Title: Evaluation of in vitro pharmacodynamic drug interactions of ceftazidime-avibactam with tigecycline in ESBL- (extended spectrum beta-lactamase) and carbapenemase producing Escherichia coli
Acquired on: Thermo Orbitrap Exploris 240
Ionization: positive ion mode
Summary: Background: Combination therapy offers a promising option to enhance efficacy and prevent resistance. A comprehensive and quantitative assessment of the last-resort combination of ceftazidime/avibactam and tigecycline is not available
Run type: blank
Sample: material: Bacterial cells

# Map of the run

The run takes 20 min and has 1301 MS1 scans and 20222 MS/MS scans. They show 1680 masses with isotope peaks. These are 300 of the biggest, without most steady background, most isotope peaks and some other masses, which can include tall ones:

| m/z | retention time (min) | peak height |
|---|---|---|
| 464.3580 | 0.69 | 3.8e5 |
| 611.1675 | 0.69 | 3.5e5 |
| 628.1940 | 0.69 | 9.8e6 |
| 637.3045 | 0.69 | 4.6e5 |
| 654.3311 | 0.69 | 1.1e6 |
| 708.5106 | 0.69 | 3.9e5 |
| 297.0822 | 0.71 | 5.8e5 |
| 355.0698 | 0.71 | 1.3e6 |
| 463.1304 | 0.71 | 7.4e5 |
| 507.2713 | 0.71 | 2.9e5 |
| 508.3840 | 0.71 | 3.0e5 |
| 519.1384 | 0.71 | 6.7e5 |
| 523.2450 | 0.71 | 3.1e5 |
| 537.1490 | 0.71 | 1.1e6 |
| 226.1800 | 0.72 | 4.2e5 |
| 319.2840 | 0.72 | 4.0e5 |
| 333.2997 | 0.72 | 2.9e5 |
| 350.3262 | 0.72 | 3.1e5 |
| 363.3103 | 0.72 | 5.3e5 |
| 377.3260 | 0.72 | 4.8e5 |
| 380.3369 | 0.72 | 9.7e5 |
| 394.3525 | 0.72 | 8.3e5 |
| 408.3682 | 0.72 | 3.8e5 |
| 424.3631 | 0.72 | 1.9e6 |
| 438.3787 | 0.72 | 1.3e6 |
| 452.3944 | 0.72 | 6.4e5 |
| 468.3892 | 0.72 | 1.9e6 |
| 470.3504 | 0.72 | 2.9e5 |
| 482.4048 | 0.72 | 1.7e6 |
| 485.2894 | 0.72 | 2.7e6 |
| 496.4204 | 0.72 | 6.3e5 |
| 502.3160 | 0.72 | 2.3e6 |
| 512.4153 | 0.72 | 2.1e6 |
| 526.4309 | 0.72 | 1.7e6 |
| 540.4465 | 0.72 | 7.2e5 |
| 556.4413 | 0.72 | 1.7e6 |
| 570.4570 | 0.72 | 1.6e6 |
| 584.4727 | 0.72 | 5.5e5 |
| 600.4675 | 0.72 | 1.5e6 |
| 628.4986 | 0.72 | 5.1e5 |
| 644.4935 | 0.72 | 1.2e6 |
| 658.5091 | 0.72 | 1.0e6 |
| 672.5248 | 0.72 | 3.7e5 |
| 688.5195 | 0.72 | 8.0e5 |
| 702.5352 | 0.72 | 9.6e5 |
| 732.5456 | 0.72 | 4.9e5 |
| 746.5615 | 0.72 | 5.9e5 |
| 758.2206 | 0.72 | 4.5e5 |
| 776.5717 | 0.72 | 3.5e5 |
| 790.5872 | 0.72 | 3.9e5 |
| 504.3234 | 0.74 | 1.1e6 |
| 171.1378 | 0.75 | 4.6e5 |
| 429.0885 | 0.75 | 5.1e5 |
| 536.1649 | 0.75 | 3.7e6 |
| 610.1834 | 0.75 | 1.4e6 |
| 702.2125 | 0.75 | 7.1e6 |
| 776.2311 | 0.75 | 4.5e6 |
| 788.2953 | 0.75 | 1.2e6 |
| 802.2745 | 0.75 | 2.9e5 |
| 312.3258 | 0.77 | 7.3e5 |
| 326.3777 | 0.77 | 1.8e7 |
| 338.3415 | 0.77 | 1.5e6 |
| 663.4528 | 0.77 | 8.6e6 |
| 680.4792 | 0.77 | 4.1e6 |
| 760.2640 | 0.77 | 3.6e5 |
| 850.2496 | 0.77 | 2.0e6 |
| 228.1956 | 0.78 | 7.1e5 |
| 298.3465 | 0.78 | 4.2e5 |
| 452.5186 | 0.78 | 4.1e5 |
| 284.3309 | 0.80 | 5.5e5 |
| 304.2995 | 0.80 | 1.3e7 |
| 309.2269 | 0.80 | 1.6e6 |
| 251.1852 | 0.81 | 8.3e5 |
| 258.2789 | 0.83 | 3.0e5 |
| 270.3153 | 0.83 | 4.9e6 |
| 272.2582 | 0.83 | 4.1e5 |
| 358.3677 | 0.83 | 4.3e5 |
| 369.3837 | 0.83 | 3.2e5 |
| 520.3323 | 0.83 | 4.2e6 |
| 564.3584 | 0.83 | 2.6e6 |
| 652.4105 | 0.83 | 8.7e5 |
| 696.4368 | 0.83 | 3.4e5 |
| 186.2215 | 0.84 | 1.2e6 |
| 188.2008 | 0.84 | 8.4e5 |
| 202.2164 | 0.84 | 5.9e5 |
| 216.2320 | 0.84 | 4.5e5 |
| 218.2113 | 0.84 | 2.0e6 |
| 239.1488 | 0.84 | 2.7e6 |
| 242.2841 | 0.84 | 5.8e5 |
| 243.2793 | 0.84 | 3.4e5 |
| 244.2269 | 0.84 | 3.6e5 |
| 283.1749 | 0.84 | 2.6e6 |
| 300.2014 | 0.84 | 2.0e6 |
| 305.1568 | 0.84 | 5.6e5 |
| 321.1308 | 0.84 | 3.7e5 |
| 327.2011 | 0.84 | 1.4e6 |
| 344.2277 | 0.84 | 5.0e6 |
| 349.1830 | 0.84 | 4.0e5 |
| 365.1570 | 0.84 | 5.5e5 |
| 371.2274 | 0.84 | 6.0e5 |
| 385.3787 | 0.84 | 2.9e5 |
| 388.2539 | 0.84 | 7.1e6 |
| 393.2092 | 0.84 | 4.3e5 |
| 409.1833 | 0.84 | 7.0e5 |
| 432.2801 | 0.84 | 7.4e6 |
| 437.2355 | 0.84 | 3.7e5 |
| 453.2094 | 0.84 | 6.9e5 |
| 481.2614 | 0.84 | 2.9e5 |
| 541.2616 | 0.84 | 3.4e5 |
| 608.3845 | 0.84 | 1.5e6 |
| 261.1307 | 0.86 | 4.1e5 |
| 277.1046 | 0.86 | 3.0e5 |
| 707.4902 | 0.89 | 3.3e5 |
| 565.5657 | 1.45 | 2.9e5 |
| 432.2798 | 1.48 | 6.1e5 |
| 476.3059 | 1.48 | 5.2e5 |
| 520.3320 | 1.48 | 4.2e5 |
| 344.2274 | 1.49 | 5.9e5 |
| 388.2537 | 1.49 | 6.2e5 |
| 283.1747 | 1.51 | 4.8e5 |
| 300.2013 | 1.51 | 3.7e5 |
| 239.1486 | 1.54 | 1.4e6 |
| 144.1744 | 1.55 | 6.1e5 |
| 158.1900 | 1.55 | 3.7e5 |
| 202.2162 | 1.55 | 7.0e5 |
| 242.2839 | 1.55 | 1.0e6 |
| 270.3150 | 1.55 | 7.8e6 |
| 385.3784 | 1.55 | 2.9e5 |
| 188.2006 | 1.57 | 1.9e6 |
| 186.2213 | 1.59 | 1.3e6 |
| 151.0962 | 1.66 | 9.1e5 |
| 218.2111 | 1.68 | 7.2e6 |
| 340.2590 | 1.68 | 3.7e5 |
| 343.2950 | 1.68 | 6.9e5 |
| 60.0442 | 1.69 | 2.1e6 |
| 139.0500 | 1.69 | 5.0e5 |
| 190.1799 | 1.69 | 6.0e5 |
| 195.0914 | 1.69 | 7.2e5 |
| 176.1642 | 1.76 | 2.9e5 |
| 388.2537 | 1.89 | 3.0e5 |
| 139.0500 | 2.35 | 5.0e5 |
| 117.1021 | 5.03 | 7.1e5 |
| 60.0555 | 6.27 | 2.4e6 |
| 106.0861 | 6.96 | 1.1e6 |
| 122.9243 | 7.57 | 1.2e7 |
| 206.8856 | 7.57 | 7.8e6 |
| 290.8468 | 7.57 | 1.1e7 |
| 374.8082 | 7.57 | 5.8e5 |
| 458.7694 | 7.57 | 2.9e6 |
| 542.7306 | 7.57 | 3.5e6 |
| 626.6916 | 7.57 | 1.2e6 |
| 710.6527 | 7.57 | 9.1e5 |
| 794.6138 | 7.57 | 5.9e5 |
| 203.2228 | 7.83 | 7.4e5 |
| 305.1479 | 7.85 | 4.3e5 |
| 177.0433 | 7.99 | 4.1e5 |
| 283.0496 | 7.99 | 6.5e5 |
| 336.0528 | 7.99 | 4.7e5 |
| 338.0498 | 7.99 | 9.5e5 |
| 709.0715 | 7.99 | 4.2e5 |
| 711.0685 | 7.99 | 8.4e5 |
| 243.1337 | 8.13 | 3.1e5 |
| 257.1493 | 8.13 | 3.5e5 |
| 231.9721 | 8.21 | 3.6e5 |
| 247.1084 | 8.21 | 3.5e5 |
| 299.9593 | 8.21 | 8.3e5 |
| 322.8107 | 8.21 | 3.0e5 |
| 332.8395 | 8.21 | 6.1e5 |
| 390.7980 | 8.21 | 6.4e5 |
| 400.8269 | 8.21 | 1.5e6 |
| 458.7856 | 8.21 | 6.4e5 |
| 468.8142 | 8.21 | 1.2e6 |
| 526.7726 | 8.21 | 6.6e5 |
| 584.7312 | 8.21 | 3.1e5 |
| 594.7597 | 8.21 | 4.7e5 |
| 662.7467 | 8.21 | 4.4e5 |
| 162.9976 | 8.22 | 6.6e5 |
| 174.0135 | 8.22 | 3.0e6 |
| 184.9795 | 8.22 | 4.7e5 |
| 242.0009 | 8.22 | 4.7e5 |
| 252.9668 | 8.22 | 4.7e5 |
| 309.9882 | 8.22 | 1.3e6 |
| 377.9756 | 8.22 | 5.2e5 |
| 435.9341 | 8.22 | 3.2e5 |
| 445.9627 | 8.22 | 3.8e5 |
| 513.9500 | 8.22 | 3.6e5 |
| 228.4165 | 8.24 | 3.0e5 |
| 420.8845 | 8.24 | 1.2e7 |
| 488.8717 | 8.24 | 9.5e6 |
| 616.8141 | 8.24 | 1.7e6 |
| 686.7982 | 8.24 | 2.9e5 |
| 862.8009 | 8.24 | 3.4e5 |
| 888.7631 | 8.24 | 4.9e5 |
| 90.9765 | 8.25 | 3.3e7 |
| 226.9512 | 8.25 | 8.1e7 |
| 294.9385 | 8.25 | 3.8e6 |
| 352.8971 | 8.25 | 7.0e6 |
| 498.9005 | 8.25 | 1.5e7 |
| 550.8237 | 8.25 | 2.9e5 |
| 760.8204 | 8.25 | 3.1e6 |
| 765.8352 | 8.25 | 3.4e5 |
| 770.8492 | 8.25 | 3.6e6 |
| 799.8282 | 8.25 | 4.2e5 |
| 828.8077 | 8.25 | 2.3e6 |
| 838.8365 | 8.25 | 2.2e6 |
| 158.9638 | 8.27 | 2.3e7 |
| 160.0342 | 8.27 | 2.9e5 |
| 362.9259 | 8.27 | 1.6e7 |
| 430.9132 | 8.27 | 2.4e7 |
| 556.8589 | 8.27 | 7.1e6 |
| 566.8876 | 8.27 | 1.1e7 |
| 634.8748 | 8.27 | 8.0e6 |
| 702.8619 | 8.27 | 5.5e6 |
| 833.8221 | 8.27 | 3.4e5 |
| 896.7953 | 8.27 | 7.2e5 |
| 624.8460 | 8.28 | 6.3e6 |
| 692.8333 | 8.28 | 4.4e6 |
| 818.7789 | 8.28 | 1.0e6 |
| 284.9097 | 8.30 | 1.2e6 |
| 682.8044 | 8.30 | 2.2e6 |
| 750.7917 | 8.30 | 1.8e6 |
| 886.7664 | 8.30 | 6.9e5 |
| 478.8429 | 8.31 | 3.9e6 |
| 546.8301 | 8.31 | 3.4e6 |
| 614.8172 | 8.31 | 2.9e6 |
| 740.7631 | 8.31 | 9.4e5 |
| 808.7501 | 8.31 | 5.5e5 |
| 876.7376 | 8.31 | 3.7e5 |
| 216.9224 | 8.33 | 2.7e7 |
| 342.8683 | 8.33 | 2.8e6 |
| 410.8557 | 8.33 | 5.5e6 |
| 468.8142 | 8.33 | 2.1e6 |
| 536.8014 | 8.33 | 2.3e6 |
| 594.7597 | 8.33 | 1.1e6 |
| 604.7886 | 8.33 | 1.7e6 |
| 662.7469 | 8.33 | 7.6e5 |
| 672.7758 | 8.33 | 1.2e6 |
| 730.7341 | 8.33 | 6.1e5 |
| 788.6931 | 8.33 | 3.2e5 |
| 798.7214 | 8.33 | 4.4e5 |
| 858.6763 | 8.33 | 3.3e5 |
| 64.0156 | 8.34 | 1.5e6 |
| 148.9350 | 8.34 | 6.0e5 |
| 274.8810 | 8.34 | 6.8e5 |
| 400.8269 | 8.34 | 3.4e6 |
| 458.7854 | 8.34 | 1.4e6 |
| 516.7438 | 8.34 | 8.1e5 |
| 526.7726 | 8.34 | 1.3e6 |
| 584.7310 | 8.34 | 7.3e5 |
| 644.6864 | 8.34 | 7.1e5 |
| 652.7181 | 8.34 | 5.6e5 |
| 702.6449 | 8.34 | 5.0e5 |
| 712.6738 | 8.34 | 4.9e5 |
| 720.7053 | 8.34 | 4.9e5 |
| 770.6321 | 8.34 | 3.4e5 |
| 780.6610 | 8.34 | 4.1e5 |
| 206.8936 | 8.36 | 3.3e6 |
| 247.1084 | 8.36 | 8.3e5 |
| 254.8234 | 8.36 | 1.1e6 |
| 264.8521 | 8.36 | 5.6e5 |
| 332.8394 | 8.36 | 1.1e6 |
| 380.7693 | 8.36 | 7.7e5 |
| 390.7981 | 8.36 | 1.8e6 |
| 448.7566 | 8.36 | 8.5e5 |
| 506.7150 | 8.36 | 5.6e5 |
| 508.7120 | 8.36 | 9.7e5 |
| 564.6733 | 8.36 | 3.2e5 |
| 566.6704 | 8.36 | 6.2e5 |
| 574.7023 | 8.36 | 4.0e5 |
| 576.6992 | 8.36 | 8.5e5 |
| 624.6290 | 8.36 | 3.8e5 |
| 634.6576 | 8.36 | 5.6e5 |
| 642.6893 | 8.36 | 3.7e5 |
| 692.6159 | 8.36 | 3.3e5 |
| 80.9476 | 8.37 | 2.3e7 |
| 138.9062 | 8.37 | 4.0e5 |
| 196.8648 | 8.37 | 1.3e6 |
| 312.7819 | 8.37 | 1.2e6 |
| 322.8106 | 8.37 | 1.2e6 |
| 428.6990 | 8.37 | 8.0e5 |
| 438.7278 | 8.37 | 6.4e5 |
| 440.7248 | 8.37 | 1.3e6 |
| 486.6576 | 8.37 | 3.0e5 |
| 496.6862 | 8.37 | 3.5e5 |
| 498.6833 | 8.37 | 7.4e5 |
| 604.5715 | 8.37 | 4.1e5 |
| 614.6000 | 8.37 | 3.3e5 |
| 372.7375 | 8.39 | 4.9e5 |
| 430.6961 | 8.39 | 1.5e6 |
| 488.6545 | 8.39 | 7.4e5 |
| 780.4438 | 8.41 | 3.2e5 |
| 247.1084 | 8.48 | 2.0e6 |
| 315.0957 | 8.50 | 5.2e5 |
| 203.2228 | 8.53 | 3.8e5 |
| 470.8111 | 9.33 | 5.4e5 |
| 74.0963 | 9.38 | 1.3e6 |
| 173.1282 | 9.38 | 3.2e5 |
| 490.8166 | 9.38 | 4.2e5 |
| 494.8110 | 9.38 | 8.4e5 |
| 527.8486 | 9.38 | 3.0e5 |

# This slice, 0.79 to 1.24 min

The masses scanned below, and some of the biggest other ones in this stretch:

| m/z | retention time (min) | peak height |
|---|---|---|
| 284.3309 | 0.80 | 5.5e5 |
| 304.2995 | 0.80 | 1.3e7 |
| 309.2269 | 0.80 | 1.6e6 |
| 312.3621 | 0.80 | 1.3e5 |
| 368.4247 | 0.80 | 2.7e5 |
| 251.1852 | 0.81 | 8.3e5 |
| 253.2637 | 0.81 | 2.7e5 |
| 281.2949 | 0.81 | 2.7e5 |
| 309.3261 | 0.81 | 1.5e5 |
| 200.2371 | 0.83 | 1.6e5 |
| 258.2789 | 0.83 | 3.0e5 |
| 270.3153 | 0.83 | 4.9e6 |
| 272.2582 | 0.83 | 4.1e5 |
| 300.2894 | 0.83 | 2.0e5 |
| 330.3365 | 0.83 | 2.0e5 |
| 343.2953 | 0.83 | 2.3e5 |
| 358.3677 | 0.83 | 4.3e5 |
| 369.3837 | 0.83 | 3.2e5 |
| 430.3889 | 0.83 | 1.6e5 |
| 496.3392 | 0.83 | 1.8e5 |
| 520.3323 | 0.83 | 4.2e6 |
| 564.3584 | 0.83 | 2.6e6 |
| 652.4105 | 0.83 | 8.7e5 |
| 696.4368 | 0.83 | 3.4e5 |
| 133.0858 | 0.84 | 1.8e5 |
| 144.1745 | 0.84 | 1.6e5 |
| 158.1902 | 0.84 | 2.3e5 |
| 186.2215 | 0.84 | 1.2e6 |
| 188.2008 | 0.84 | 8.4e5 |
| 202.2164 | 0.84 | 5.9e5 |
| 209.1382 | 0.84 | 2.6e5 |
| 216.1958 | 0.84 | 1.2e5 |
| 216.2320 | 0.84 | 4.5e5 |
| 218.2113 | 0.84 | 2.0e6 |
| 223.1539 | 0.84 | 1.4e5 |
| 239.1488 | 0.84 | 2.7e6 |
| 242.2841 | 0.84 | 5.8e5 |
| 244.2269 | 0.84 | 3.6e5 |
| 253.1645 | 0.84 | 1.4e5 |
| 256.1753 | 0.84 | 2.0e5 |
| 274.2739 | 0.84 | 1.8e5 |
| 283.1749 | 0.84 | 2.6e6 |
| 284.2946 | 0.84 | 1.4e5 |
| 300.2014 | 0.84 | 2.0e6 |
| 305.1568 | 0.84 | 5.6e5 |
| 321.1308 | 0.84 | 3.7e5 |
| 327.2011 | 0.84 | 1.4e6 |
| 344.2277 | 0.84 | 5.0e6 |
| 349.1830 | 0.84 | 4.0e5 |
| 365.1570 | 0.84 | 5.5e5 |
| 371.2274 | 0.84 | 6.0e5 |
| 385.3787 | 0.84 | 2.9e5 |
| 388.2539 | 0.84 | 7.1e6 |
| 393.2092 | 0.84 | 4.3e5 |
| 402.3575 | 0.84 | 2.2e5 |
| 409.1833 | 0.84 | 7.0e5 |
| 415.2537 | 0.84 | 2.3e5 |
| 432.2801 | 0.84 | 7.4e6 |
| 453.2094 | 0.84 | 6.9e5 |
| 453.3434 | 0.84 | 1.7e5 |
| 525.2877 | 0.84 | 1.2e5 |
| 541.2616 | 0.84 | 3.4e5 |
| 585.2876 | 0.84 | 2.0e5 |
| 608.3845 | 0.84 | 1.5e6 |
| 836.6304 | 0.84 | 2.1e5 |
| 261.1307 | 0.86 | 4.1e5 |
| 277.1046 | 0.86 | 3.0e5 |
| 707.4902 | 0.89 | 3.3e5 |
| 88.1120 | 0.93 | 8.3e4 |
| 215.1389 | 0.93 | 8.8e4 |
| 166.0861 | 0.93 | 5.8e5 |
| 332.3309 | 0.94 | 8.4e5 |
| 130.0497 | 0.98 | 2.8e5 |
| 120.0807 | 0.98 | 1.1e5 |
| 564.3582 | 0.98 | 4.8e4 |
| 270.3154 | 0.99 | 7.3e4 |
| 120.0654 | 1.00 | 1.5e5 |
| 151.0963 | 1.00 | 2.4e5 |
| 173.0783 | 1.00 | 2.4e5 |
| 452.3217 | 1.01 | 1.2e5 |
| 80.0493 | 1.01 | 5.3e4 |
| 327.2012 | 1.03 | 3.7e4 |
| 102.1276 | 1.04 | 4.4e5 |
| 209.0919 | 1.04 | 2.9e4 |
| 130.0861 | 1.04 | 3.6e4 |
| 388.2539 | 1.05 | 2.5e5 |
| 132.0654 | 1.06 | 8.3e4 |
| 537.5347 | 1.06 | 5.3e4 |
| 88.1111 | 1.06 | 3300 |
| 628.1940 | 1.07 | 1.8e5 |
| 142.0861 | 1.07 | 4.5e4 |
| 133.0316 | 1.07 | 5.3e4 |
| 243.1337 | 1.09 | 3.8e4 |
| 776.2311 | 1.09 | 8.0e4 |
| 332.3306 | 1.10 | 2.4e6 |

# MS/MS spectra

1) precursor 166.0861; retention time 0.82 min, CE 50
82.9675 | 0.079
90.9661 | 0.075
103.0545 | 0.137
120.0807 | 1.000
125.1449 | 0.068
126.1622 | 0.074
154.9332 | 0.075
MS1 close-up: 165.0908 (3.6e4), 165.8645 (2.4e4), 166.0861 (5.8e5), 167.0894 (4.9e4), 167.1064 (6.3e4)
Likely formula C9H11NO2 ([M+H]+, ion C9H12NO2+).
Candidates for C9H11NO2 [M+H]+, with the chance of each:
Phenylalanine, NC(Cc1ccccc1)C(=O)O, p=28%
not listed, p=72%
Peak assignments:
m/z 103.0545 C8H7+ (CH5NO2 lost)
m/z 120.0807 C8H10N+ (CH2O2 lost)

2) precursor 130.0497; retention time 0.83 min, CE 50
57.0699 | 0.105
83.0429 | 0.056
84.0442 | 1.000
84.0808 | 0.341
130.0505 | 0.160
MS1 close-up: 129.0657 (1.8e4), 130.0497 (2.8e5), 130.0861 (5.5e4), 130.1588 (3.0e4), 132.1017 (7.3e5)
Likely formula C5H7NO3 ([M+H]+, ion C5H8NO3+).
Peak assignments:
m/z 84.0442 C4H6NO+ (CH2O2 lost)
m/z 130.0505 C5H8NO3+ precursor

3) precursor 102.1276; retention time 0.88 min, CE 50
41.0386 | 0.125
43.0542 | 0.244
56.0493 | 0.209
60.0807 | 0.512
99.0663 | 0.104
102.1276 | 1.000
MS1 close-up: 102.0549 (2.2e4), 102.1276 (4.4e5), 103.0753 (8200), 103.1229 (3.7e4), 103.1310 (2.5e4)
Composition C6H16N+; not identified further.
Peak assignments:
m/z 41.0386 C3H5+
m/z 43.0542 C3H7+ (C3H9N lost)
m/z 60.0807 C3H10N+ (C3H6 lost)
m/z 102.1276 C6H16N+ precursor

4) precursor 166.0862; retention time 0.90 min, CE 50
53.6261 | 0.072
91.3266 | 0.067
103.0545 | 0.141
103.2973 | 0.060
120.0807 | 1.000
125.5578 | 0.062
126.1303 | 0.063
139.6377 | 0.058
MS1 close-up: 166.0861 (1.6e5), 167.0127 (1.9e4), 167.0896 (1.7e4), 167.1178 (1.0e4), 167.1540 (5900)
Likely formula C9H11NO2 ([M+H]+, ion C9H12NO2+).
Candidates for C9H11NO2 [M+H]+, with the chance of each:
Phenylalanine, NC(Cc1ccccc1)C(=O)O, p=26%
not listed, p=74%
Peak assignments:
m/z 103.0545 C8H7+ (CH5NO2 lost)
m/z 120.0807 C8H10N+ (CH2O2 lost)

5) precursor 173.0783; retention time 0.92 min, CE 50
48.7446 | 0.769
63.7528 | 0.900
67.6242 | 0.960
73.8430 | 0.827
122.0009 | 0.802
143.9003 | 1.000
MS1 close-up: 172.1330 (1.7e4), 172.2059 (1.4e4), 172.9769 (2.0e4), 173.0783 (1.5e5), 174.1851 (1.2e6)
Composition C6H14NaO4+; not identified further. Another ion of the same compound would help confirm this. Much of the strong signal is not assigned to this ion.

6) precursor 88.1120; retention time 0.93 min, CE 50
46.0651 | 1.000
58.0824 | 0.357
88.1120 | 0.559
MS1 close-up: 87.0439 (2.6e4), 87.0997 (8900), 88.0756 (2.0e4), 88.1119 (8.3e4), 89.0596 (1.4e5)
Composition C5H14N+; not identified further. A better scan would help confirm this.
Candidates for C5H13N [M+H]+, with the chance of each:
Pentylamine, CCCCCN, p=22%
Isoamylamine, CC(C)CCN, p=4%
not listed, p=74%
Peak assignments:
m/z 46.0651 C2H8N+ (C3H6 lost)
m/z 88.1120 C5H14N+ precursor

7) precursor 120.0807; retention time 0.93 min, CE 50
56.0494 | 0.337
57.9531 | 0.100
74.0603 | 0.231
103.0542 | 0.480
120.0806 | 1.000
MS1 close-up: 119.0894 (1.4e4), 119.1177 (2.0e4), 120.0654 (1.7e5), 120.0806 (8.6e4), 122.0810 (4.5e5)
Composition C8H10N+; not identified further.
Peak assignments:
m/z 56.0494 C3H6N+ (C5H4 lost)
m/z 103.0542 C8H7+ (NH3 lost)
m/z 120.0806 C8H10N+ precursor

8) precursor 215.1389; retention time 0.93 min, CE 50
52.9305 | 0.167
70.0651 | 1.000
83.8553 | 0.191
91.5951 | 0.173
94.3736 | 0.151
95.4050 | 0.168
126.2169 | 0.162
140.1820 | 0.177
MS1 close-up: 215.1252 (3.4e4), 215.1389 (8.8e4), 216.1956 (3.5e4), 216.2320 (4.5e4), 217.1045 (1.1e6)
Tentative composition C10H19N2O3+. Much of the strong signal is not assigned to this ion.

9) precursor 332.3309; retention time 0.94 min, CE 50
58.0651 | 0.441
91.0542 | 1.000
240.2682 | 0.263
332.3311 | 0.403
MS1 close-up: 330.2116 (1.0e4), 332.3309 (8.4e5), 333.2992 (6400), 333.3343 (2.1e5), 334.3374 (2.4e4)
Composition C23H42N+; not identified further.
Peak assignments:
m/z 58.0651 C3H8N+
m/z 91.0542 C7H7+
m/z 240.2682 C16H34N+ (C7H8 lost)
m/z 332.3311 C23H42N+ precursor

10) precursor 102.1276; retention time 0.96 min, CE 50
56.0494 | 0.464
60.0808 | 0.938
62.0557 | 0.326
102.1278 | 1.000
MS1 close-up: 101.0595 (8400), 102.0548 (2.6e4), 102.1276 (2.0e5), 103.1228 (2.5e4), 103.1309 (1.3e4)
Composition C6H16N+; not identified further.
Peak assignments:
m/z 60.0808 C3H10N+ (C3H6 lost)
m/z 102.1278 C6H16N+ precursor

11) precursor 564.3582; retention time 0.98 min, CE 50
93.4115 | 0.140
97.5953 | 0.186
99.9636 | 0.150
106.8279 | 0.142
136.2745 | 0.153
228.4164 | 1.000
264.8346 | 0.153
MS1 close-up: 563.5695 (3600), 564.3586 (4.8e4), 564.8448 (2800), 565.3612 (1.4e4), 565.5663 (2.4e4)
Tentative composition C24H54NO13+. A better scan would help confirm this. Much of the strong signal is not assigned to this ion.

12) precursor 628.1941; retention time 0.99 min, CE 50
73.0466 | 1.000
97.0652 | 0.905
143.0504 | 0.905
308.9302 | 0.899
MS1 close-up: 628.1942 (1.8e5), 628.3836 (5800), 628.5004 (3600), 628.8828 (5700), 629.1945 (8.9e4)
Reads as siloxane background ion. A better scan would help confirm this.

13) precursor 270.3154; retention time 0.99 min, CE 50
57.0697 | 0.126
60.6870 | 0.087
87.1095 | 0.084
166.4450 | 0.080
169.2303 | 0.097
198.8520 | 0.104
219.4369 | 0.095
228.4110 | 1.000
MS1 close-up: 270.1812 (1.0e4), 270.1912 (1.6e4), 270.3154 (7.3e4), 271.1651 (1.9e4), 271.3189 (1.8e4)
Composition C18H40N+; not identified further. A better scan would help confirm this. Much of the strong signal is not assigned to this ion.

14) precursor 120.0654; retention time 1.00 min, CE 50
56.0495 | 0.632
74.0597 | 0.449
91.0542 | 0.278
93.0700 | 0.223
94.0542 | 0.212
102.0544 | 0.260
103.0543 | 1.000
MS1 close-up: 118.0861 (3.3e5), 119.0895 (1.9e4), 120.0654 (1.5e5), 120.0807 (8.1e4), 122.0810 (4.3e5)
Composition C4H10NO3+; not identified further.

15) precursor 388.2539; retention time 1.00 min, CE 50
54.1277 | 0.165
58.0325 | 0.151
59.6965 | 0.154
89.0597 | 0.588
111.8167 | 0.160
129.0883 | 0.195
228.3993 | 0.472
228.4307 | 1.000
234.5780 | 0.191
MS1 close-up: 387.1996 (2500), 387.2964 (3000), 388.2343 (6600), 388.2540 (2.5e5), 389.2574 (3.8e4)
Tentative composition C16H38NO9+. Much of the strong signal is not assigned to this ion.

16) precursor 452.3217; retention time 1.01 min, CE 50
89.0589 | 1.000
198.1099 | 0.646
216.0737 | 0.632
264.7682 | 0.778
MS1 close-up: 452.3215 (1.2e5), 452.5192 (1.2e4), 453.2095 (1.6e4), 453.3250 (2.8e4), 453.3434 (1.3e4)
Composition C22H46NO8+; not identified further. A better scan would help confirm this. Much of the strong signal is not assigned to this ion.

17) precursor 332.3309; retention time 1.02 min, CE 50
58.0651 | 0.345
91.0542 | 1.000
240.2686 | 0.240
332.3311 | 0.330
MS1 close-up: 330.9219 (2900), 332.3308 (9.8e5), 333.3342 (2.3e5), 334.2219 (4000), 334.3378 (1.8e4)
[M]+ of C23H42N: Benzyl-dimethyl-tetradecylammonium, CCCCCCCCCCCCCC[N+](C)(C)Cc1ccccc1, or an isomer much like it.
Peak assignments:
m/z 58.0651 C3H8N+
m/z 91.0542 C7H7+
m/z 240.2686 C16H34N+ (C7H8 lost)
m/z 332.3311 C23H42N+ precursor

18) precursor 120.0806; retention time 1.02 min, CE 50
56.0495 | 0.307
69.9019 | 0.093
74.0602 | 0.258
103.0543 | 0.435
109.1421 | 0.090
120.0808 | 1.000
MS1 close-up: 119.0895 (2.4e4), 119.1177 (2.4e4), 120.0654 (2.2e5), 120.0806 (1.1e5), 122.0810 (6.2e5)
Composition C8H10N+; not identified further.
Peak assignments:
m/z 56.0495 C3H6N+ (C5H4 lost)
m/z 103.0543 C8H7+ (NH3 lost)
m/z 120.0808 C8H10N+ precursor

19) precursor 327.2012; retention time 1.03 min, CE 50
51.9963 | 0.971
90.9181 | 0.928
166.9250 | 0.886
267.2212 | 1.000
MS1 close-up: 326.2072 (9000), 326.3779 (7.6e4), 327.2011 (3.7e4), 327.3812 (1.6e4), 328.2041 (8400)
Composition C14H31O8+; not identified further. A better scan would help confirm this. Much of the strong signal is not assigned to this ion.

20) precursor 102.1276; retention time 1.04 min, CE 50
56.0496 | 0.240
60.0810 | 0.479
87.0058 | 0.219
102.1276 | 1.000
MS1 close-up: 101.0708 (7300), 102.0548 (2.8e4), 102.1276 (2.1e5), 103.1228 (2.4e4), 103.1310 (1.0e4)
Composition C6H16N+; not identified further.
Peak assignments:
m/z 60.0810 C3H10N+ (C3H6 lost)
m/z 102.1276 C6H16N+ precursor

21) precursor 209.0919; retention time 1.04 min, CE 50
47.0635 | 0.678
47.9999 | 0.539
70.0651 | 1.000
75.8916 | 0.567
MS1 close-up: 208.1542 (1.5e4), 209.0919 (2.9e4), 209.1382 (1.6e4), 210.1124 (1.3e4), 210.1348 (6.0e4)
Composition C10H13N2O3+; not identified further. A better scan would help confirm this.
Candidates, with the chance of each:
1,7-diazatricyclo[7.3.0.03,7]dodecane-2,6,8-trione, O=C1C2CCC(=O)N2C(=O)C2CCCN12 as [M+H]+, p=19%
Cyclo(Pro-Glu), O=C(O)CCC1NC(=O)C2CCCN2C1=O as [M+H-H2O]+, p=9%
PyroGlu-Pro, O=C1CCC(C(=O)N2CCCC2C(=O)O)N1 as [M+H-H2O]+, p=5%
not listed, p=67%
Peak assignments:
m/z 47.9999 C4+•
m/z 70.0651 C4H8N+

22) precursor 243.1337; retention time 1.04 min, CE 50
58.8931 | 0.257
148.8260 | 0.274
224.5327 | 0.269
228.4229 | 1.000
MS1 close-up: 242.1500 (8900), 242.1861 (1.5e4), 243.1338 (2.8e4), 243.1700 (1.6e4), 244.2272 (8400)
Composition C11H19N2O4+; not identified further. A better scan would help confirm this. Much of the strong signal is not assigned to this ion.

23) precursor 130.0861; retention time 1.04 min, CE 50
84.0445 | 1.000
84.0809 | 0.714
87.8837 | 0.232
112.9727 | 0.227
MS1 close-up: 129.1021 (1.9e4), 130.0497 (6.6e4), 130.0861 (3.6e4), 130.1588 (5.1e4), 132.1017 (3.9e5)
Likely formula C6H11NO2 ([M+H]+, ion C6H12NO2+). The spectrum may be mixed.
Candidates for C6H11NO2 [M+H]+, with the chance of each:
cycloleucine, NC1(C(=O)O)CCCC1, p=26%
not listed, p=74%
Peak assignments:
m/z 84.0445 C4H6NO+ (C2H6O lost)
m/z 84.0809 C5H10N+ (CH2O2 lost)

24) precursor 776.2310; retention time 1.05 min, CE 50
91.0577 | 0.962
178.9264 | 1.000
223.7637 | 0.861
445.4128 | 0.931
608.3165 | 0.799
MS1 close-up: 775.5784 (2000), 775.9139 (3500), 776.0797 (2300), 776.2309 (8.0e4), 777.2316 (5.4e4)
Reads as siloxane background ion. A better scan would help confirm this.

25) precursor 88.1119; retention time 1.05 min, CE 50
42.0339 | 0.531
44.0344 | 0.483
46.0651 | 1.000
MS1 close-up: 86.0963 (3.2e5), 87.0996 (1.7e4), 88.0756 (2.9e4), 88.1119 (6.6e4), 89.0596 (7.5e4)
Composition C5H14N+; not identified further.

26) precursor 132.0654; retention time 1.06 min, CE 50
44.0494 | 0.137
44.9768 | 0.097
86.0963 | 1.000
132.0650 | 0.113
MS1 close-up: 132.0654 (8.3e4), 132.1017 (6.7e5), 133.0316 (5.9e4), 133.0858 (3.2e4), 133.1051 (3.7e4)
Composition C5H10NO3+; not identified further. A better scan would help confirm this. Much of the strong signal is not assigned to this ion. The spectrum may be mixed.

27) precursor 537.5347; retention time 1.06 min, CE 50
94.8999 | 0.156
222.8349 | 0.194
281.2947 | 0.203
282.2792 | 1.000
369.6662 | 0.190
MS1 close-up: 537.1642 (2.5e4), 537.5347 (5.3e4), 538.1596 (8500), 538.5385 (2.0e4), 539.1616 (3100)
Composition C34H69N2O2+; not identified further.
Candidates for C34H68N2O2 [M+H]+, with the chance of each:
N-[2-(hexadecanoylamino)ethyl]hexadecanamide, CCCCCCCCCCCCCCCC(=O)NCCNC(=O)CCCCCCCCCCCCCCC, p=30%
2-hexyl-N-[2-(2-hexyldecanoylamino)ethyl]decanamide, CCCCCCCCC(CCCCCC)C(=O)NCCNC(=O)C(CCCCCC)CCCCCCCC, p=4%
not listed, p=66%
Peak assignments:
m/z 281.2947 C18H37N2+
m/z 282.2792 C18H36NO+

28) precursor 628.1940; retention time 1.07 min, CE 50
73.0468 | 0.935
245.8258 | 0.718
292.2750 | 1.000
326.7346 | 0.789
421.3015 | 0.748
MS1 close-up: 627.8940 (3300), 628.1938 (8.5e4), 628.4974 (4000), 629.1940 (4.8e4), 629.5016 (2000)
Reads as siloxane background ion. A better scan would help confirm this.

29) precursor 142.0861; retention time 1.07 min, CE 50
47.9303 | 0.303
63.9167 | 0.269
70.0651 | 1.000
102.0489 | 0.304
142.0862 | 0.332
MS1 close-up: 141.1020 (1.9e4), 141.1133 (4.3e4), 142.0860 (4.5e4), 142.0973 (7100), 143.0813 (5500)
Likely formula C7H11NO2 ([M+H]+, ion C7H12NO2+).
Peak assignments:
m/z 70.0651 C4H8N+ (C3H4O2 lost)
m/z 142.0862 C7H12NO2+ precursor

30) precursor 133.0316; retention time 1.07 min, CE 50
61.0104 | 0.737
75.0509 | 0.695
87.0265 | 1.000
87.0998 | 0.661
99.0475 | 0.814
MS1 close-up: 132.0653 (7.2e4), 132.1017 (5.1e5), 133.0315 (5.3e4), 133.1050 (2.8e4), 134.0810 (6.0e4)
Likely formula C5H8O2S ([M+H]+, ion C5H9O2S+). Much of the strong signal is not assigned to this ion. The spectrum may be mixed.

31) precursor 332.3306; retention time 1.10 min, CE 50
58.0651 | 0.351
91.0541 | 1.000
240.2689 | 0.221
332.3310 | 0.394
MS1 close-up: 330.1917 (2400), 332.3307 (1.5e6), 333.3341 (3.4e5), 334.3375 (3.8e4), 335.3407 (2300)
Composition C23H42N+; not identified further.
Peak assignments:
m/z 58.0651 C3H8N+
m/z 91.0541 C7H7+
m/z 240.2689 C16H34N+ (C7H8 lost)
m/z 332.3310 C23H42N+ precursor

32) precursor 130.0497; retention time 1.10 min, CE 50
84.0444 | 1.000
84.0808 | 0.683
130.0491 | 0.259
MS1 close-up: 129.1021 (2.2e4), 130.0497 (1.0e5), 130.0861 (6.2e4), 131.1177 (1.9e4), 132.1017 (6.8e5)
Composition C5H8NO3+; not identified further.
Candidates, with the chance of each:
glutamic acid, NC(CCC(=O)O)C(=O)O as [M+H-H2O]+, p=24%
Pyroglutamic acid, O=C1CCC(C(=O)O)N1 as [M+H]+, p=8%
not listed, p=68%
Peak assignments:
m/z 84.0444 C4H6NO+ (CH2O2 lost)
m/z 130.0491 C5H8NO3+ precursor

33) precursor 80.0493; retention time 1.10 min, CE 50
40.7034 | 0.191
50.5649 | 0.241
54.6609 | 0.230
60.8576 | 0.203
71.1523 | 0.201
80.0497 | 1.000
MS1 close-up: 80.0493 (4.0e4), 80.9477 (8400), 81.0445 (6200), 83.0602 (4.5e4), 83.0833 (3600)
Composition C5H6N+; not identified further. Another ion of the same compound would help confirm this.

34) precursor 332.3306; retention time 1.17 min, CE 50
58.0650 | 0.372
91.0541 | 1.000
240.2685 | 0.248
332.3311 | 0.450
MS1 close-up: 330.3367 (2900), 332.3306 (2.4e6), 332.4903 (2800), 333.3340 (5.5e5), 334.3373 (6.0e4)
[M]+ of C23H42N: Benzyl-dimethyl-tetradecylammonium, CCCCCCCCCCCCCC[N+](C)(C)Cc1ccccc1, or an isomer much like it.
Peak assignments:
m/z 58.0650 C3H8N+
m/z 91.0541 C7H7+
m/z 240.2685 C16H34N+ (C7H8 lost)
m/z 332.3311 C23H42N+ precursor

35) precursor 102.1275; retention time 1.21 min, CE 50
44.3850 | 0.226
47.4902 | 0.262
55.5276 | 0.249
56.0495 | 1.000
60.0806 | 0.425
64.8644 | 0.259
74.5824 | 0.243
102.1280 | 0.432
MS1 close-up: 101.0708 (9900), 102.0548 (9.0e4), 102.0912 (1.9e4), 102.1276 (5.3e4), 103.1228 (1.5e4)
Likely formula C6H15N ([M+H]+, ion C6H16N+). The spectrum may be mixed.

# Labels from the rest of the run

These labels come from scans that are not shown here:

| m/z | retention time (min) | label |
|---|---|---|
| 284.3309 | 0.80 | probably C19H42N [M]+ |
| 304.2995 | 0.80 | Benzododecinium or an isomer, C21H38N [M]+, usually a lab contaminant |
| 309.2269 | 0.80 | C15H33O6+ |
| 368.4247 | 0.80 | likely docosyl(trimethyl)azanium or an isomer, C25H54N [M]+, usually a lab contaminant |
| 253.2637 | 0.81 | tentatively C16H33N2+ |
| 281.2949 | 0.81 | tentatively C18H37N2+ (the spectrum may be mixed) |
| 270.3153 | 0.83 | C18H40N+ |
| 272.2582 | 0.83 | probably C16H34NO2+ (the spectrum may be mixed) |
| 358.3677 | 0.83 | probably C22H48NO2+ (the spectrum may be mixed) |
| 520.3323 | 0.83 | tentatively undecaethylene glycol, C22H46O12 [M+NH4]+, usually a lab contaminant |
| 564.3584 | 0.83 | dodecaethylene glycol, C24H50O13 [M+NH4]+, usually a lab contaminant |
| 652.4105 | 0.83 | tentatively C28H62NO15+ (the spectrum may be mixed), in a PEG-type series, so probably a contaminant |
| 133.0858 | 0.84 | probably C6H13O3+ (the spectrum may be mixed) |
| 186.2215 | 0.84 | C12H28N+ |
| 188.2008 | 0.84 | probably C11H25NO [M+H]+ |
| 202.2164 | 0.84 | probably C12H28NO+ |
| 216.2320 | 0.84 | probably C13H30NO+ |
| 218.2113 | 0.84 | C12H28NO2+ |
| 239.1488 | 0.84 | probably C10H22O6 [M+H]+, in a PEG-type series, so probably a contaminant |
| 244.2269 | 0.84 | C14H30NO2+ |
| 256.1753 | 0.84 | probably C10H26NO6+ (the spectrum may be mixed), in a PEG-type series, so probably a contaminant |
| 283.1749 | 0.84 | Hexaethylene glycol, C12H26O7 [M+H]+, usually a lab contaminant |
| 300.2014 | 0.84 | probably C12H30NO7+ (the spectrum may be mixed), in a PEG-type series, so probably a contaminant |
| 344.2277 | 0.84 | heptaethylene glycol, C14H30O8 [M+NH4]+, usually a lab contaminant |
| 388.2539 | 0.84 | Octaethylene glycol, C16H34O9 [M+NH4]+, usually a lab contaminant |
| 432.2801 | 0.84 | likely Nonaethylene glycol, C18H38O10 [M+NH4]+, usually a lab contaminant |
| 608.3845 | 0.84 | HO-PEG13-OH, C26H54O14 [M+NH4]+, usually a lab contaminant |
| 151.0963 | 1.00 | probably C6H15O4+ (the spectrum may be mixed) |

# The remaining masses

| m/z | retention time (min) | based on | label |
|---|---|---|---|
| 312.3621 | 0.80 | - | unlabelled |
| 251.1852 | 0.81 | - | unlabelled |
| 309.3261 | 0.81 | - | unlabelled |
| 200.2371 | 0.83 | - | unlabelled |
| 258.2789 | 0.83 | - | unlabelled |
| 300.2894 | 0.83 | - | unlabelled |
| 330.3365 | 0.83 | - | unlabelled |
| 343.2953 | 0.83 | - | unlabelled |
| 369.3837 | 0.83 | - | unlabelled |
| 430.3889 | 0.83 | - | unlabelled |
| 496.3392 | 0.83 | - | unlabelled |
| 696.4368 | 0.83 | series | likely a PEG-type polymer or detergent, in a series with steps of C2H4O |
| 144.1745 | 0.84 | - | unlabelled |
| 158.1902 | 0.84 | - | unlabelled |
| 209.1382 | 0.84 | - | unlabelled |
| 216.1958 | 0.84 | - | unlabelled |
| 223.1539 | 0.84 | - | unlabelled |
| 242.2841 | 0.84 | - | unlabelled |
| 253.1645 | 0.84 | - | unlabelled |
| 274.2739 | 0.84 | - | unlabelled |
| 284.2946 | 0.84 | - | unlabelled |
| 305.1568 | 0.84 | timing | probably [M+Na]+ of the molecule that gives 283.1749 (Hexaethylene glycol), usually a lab contaminant |
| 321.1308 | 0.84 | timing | probably [M+K]+ of the molecule that gives 283.1749 (Hexaethylene glycol), usually a lab contaminant |
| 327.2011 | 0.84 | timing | probably [M+H]+ of the molecule that gives 344.2277 (heptaethylene glycol), usually a lab contaminant |
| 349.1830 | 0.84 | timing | probably [M+Na]+ of the molecule that gives 344.2277 (heptaethylene glycol), usually a lab contaminant |
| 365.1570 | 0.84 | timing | probably [M+K]+ of the molecule that gives 344.2277 (heptaethylene glycol), usually a lab contaminant |
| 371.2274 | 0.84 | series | likely a PEG-type polymer or detergent, in a series with steps of C2H4O |
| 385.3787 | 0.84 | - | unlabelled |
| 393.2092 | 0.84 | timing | probably [M+Na]+ of the molecule that gives 388.2539 (Octaethylene glycol), usually a lab contaminant |
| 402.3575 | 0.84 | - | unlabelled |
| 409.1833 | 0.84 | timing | probably [M+K]+ of the molecule that gives 388.2539 (Octaethylene glycol), usually a lab contaminant |
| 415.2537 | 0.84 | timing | probably [M+H]+ of the molecule that gives 432.2801 (likely Nonaethylene glycol), usually a lab contaminant |
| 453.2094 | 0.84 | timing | probably [M+K]+ of the molecule that gives 432.2801 (likely Nonaethylene glycol), usually a lab contaminant |
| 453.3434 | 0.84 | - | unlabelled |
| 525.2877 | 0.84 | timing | probably [M+Na]+ of the molecule that gives 520.3323 (tentatively undecaethylene glycol), usually a lab contaminant |
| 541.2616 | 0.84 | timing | probably [M+K]+ of the molecule that gives 520.3323 (tentatively undecaethylene glycol), usually a lab contaminant |
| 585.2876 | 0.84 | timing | probably [M+K]+ of the molecule that gives 564.3584 (dodecaethylene glycol), usually a lab contaminant |
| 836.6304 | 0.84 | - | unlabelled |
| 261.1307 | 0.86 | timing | probably [M+Na]+ of the molecule that gives 239.1488 (C10H22O6), in a PEG-type series, so probably a contaminant |
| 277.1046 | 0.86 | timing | probably [M+K]+ of the molecule that gives 239.1488 (C10H22O6), in a PEG-type series, so probably a contaminant |
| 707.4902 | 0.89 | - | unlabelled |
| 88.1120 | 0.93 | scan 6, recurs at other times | probably C5H14N+ (perhaps background, or a peak's tail) |
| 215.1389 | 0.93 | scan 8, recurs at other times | tentatively C10H19N2O3+ (the spectrum may be mixed) (perhaps background, or a peak's tail) |
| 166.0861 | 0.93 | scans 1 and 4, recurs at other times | probably C9H11NO2 [M+H]+ (perhaps background, or a peak's tail) |
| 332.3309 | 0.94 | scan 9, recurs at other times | C23H42N+ (perhaps background, or a peak's tail) |
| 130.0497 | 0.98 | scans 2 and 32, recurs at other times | probably C5H7NO3 [M+H]+ (perhaps background, or a peak's tail) |
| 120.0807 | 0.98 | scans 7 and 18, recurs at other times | C8H10N+ (perhaps background, or a peak's tail) |
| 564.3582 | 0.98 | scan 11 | tentatively C24H54NO13+ (the spectrum may be mixed) |
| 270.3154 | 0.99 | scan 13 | probably C18H40N+ (the spectrum may be mixed) |
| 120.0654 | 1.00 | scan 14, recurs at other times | probably C4H10NO3+ (perhaps background, or a peak's tail) |
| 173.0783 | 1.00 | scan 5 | probably C6H14NaO4+ (the spectrum may be mixed) |
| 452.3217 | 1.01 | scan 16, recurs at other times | probably C22H46NO8+ (the spectrum may be mixed) (perhaps background, or a peak's tail) |
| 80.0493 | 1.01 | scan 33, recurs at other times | probably C5H6N+ (perhaps background, or a peak's tail) |
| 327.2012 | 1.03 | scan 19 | probably C14H31O8+ (the spectrum may be mixed) |
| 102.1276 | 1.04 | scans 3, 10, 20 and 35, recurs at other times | probably C6H15N [M+H]+ (the spectrum may be mixed) (perhaps background, or a peak's tail) |
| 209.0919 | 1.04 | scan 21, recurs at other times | probably C10H13N2O3+ (perhaps background, or a peak's tail) |
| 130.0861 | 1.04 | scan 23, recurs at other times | probably C6H11NO2 [M+H]+ (the spectrum may be mixed) (perhaps background, or a peak's tail) |
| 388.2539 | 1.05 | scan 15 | tentatively C16H38NO9+ (the spectrum may be mixed) |
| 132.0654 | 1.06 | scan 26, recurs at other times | probably C5H10NO3+ (the spectrum may be mixed) (perhaps background, or a peak's tail) |
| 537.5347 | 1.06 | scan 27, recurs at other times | C34H69N2O2+ (perhaps background, or a peak's tail) |
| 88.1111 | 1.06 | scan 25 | probably C5H14N+ |
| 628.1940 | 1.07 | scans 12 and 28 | probably a siloxane background ion |
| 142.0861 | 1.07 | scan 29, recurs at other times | probably C7H11NO2 [M+H]+ (perhaps background, or a peak's tail) |
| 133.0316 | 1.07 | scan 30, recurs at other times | probably C5H8O2S [M+H]+ (the spectrum may be mixed) (perhaps background, or a peak's tail) |
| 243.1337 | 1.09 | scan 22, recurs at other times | probably C11H19N2O4+ (the spectrum may be mixed) (perhaps background, or a peak's tail) |
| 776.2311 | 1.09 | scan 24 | probably a siloxane background ion |
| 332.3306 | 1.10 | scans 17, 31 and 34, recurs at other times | Benzyl-dimethyl-tetradecylammonium or an isomer, C23H42N [M]+, usually a lab contaminant (perhaps background, or a peak's tail) |

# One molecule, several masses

- At 0.83 min, 2 masses probably come from one molecule, dodecaethylene glycol (C24H50O13), usually a lab contaminant: 564.3584 [M+NH4]+ and 585.2876 [M+K]+.
- At 0.83 min, 3 masses probably come from one molecule, tentatively undecaethylene glycol (C22H46O12), usually a lab contaminant: 520.3323 [M+NH4]+, 525.2877 [M+Na]+ and 541.2616 [M+K]+.
- At 0.84 min, 3 masses probably come from one molecule, likely Nonaethylene glycol (C18H38O10), usually a lab contaminant: 432.2801 [M+NH4]+, 415.2537 [M+H]+ and 453.2094 [M+K]+.
- At 0.84 min, 3 masses probably come from one molecule, Octaethylene glycol (C16H34O9), usually a lab contaminant: 388.2539 [M+NH4]+, 393.2092 [M+Na]+ and 409.1833 [M+K]+.
- At 0.84 min, 4 masses probably come from one molecule, heptaethylene glycol (C14H30O8), usually a lab contaminant: 344.2277 [M+NH4]+, 327.2011 [M+H]+, 349.1830 [M+Na]+ and 365.1570 [M+K]+.
- At 0.84 min, 3 masses probably come from one molecule, Hexaethylene glycol (C12H26O7), usually a lab contaminant: 283.1749 [M+H]+, 305.1568 [M+Na]+ and 321.1308 [M+K]+.
- At 0.84 min, 3 masses probably come from one molecule, C10H22O6, in a PEG-type series, so probably a contaminant: 239.1488 [M+H]+, 261.1307 [M+Na]+ and 277.1046 [M+K]+.